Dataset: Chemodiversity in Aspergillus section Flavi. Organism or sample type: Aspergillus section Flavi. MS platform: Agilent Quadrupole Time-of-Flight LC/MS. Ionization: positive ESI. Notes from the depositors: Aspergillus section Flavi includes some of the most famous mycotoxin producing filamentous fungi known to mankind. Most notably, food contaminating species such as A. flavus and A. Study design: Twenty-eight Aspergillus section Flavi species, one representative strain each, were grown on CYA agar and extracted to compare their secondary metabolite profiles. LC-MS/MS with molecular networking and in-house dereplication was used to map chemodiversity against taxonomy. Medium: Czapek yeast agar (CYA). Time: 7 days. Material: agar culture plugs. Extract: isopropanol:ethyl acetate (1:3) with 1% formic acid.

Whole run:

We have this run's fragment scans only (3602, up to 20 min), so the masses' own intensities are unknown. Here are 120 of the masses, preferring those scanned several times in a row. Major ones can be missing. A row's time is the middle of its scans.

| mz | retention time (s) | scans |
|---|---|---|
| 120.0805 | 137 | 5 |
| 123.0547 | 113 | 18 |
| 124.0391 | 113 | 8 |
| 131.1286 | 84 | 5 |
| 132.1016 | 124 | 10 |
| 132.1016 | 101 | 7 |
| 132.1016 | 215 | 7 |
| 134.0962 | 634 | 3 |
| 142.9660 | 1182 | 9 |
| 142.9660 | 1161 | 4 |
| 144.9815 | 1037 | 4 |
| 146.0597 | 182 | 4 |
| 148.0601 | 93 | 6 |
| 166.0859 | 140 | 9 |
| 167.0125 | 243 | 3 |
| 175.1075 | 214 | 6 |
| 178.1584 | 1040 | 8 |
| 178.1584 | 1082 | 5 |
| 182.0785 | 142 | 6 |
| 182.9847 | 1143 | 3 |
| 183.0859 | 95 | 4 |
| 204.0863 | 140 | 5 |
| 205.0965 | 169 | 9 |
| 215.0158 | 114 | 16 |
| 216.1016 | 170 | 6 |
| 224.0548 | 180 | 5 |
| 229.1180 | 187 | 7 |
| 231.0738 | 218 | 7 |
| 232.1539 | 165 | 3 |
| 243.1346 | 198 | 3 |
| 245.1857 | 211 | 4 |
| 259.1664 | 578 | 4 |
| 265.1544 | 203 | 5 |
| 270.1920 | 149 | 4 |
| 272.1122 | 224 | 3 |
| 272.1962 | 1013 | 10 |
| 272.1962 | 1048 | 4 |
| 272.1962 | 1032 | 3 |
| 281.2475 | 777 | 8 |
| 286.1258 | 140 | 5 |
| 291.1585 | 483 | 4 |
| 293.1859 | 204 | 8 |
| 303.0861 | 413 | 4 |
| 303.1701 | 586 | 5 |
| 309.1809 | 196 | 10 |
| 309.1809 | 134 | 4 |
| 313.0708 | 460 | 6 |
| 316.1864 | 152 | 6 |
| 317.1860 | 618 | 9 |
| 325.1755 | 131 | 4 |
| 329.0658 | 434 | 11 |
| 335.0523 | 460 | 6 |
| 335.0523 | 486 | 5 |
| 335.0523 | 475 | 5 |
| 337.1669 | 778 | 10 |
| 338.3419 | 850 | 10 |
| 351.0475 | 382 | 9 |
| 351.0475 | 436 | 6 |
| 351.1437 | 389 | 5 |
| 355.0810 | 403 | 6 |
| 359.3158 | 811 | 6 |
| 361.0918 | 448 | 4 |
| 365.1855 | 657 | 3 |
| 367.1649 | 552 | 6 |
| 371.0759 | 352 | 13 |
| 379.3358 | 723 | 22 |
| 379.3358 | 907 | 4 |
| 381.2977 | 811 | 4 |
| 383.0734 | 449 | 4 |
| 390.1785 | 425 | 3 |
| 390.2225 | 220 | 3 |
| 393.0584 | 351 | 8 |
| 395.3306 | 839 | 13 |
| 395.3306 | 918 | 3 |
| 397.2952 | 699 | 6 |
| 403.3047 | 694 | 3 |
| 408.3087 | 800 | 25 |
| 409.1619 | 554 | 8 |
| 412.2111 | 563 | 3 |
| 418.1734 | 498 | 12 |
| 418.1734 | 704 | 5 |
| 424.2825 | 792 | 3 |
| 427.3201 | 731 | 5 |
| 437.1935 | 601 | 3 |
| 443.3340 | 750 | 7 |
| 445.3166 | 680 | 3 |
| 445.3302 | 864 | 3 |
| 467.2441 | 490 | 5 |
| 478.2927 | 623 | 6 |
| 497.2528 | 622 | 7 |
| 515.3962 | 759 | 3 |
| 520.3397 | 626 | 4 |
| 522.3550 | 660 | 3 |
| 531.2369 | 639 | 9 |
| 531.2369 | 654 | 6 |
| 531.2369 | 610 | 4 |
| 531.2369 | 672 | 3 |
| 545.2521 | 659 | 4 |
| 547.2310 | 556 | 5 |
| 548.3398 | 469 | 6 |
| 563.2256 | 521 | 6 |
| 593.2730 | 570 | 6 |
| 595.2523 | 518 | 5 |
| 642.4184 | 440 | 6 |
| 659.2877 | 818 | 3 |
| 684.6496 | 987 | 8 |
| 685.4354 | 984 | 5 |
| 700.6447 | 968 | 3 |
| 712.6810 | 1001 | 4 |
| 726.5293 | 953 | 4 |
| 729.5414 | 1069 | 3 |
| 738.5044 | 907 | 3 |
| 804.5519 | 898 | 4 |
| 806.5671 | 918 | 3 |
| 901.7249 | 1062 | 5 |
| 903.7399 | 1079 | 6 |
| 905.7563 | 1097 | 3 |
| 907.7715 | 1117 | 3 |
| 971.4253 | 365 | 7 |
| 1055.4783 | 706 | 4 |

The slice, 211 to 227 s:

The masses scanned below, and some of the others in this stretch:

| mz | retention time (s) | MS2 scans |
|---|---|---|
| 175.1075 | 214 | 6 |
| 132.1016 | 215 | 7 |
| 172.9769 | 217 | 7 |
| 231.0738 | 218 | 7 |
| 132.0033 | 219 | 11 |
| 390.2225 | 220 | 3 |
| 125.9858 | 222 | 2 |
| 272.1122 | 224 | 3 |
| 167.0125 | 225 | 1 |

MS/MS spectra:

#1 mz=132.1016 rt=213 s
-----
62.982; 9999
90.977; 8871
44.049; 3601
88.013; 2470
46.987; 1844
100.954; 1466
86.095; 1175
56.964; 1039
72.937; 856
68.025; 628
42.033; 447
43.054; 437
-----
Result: Ion formula C6H14NO2+; adduct and structure open. Some main peaks are unassigned, so the spectrum may be mixed.

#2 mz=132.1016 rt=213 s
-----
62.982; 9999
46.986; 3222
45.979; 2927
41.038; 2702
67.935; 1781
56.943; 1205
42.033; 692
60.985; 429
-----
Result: Ion formula C6H14NO2+; adduct and structure open. This scan alone may not settle the call. Some main peaks are unassigned, so the spectrum may be mixed.

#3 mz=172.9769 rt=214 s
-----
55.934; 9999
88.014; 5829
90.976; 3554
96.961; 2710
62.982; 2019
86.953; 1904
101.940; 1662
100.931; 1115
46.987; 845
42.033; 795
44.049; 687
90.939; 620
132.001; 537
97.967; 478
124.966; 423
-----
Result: Reads as inorganic or metal-containing ion. Estimated probability 0.80.

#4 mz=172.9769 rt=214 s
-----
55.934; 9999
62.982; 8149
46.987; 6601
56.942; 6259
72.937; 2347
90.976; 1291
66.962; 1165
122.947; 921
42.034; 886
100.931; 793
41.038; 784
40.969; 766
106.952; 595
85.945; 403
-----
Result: Reads as inorganic or metal-containing ion. Estimated probability 0.80.

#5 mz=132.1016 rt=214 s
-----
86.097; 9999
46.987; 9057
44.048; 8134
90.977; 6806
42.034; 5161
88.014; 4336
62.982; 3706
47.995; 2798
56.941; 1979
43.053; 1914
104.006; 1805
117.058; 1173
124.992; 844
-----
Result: [M+H]+ of C6H13NO2; a weak lead is Leucine, CC(C)CC(N)C(=O)O or something close to it. Some main peaks are unassigned, so the spectrum may be mixed.

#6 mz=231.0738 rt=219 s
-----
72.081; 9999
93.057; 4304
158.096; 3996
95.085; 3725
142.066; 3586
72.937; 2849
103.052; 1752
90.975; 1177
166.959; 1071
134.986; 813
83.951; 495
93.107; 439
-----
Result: Ion formula C10H12N2NaO3+; adduct and structure open. Another ion of the same compound would help confirm this. Estimated probability 0.95.
Annotated peaks:
  72.081 = C4H10N+
  93.057 = C6H7N+•
  95.085 = C7H11+

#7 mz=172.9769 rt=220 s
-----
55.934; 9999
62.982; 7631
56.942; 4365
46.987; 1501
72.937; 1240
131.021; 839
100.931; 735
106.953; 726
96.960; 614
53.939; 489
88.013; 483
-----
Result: Reads as inorganic or metal-containing ion. Estimated probability 0.80.

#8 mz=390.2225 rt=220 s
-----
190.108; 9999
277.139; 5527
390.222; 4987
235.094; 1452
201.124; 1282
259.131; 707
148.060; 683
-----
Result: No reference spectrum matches. Ranked ion formulas (unconfirmed): C17H32N3O7+ 0.64. Top candidate: [M+H]+ of C17H31N3O7. If C17H32N3O7+: peaks explained: 277.139 C11H21N2O6+, 201.124 C9H17N2O3+, 190.108 C8H16NO4+, 148.060 C5H10NO4+.

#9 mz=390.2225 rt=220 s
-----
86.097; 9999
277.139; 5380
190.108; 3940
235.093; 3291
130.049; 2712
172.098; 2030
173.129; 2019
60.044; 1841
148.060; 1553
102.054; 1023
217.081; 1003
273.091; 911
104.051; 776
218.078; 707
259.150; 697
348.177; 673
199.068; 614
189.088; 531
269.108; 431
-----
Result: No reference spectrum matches. Ranked ion formulas (unconfirmed): C17H32N3O7+ 0.19. Low-mass fragments fit 130.049 C5H8NO3+, 102.054 C4H8NO2+, 86.097 C5H12N+, 60.044 C2H6NO+.

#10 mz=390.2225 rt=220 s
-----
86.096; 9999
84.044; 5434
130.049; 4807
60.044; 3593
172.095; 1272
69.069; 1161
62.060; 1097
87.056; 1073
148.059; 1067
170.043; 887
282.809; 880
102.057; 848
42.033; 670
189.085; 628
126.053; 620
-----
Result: Best ion formula, uncertain: C17H32N3O7+. Estimated probability 0.54.
Annotated peaks:
  42.033 = C2H4N+
  60.044 = C2H6NO+
  62.060 = C2H8NO+
  69.069 = C5H9+
  84.044 = C4H6NO+
  86.096 = C5H12N+
  87.056 = C3H7N2O+
  130.049 = C5H8NO3+
  170.043 = C7H8NO4+

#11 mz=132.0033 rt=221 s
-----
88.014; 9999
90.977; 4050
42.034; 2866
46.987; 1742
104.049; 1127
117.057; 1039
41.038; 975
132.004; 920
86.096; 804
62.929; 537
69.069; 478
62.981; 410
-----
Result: Likely salt cluster ion: C3H4NO2Na2+. This scan alone may not settle the call. Estimated probability 0.95.

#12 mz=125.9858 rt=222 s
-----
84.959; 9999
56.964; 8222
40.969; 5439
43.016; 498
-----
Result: Reads as inorganic or metal-containing ion. Estimated probability 0.80.

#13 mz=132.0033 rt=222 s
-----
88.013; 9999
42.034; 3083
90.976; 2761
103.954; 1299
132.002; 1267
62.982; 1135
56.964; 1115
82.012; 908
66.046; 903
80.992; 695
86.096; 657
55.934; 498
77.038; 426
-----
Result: Reads as inorganic or metal-containing ion. This scan alone may not settle the call. Estimated probability 0.78.

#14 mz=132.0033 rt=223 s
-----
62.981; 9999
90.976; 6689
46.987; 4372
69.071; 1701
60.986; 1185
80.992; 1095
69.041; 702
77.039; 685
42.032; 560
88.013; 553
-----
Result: Reads as inorganic or metal-containing ion. Estimated probability 0.80.

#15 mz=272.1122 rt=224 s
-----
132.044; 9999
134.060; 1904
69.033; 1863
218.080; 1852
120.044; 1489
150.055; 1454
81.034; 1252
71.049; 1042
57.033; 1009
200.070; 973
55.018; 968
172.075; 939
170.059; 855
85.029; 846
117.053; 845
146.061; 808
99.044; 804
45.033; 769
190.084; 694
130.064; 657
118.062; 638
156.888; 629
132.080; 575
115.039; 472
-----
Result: [M+H]+ of C12H17NO6, probably O=C(O)c1ccccc1NCC(O)C(O)C(O)CO. Estimated probability 0.71. Class: Benzene and substituted derivatives.
Annotated peaks:
  45.033 = C2H5O+
  55.018 = C3H3O+
  57.033 = C3H5O+
  69.033 = C4H5O+
  71.049 = C4H7O+
  81.034 = C5H5O+
  85.029 = C4H5O2+
  99.044 = C5H7O2+
  115.039 = C5H7O3+
  120.044 = C7H6NO+
  130.064 = C9H8N+
  132.044 = C8H6NO+
  132.080 = C9H10N+
  134.060 = C8H8NO+
  150.055 = C8H8NO2+ (piece *CNc1ccccc1C(=O)O)
  170.059 = C11H8NO+
  172.075 = C11H10NO+
  200.070 = C12H10NO2+
  218.080 = C12H12NO3+ (3 H2O lost)
Chance of each structure for C12H17NO6 [M+H]+:
  O=C(O)c1ccccc1NCC(O)C(O)C(O)CO 0.71
  none of these 0.29

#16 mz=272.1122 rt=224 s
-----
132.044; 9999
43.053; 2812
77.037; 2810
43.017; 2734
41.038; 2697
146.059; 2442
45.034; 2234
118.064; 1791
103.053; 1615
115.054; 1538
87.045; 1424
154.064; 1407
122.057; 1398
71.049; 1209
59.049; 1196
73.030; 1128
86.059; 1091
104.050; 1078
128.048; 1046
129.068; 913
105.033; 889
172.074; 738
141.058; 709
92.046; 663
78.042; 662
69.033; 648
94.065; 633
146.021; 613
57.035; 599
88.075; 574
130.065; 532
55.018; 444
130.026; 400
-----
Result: [M+H]+ of C12H17NO6; best candidate, uncertain: O=C(O)c1ccccc1NCC(O)C(O)C(O)CO. Estimated probability 0.67. Class: Benzene and substituted derivatives.
Annotated peaks:
  41.038 = C3H5+
  43.017 = C2H3O+
  45.034 = C2H5O+
  55.018 = C3H3O+
  59.049 = C3H7O+
  69.033 = C4H5O+
  71.049 = C4H7O+
  77.037 = C6H5+
  86.059 = C4H8NO+
  87.045 = C4H7O2+
  88.075 = C4H10NO+
  94.065 = C6H8N+
  104.050 = C7H6N+
  105.033 = C7H5O+
  115.054 = C9H7+
  118.064 = C8H8N+
  130.065 = C9H8N+
  132.044 = C8H6NO+
  146.059 = C9H8NO+
  154.064 = C11H8N+
Chance of each structure for C12H17NO6 [M+H]+:
  O=C(O)c1ccccc1NCC(O)C(O)C(O)CO 0.67
  none of these 0.33

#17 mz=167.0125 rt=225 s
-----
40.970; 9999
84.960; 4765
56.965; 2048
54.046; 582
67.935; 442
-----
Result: Reads as inorganic or metal-containing ion. Estimated probability 0.80.

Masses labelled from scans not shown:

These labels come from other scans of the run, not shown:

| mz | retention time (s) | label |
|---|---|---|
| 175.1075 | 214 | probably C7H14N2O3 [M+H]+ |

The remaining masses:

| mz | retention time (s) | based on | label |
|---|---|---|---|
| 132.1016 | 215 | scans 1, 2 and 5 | tentatively Leucine or an isomer, C6H13NO2 [M+H]+ (the spectrum may be mixed) |
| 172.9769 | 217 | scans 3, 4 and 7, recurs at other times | probably an inorganic or metal-containing ion (perhaps background, or a peak's tail) |
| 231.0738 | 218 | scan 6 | probably C10H12N2NaO3+ |
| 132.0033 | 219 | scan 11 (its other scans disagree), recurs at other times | probably a salt cluster ion (perhaps background, or a peak's tail) |
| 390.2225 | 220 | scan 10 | tentatively C17H32N3O7+ |
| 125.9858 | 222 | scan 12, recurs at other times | probably an inorganic or metal-containing ion (perhaps background, or a peak's tail) |
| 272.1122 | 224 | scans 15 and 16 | likely O=C(O)c1ccccc1NCC(O)C(O)C(O)CO, C12H17NO6 [M+H]+ |
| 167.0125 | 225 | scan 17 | probably an inorganic or metal-containing ion |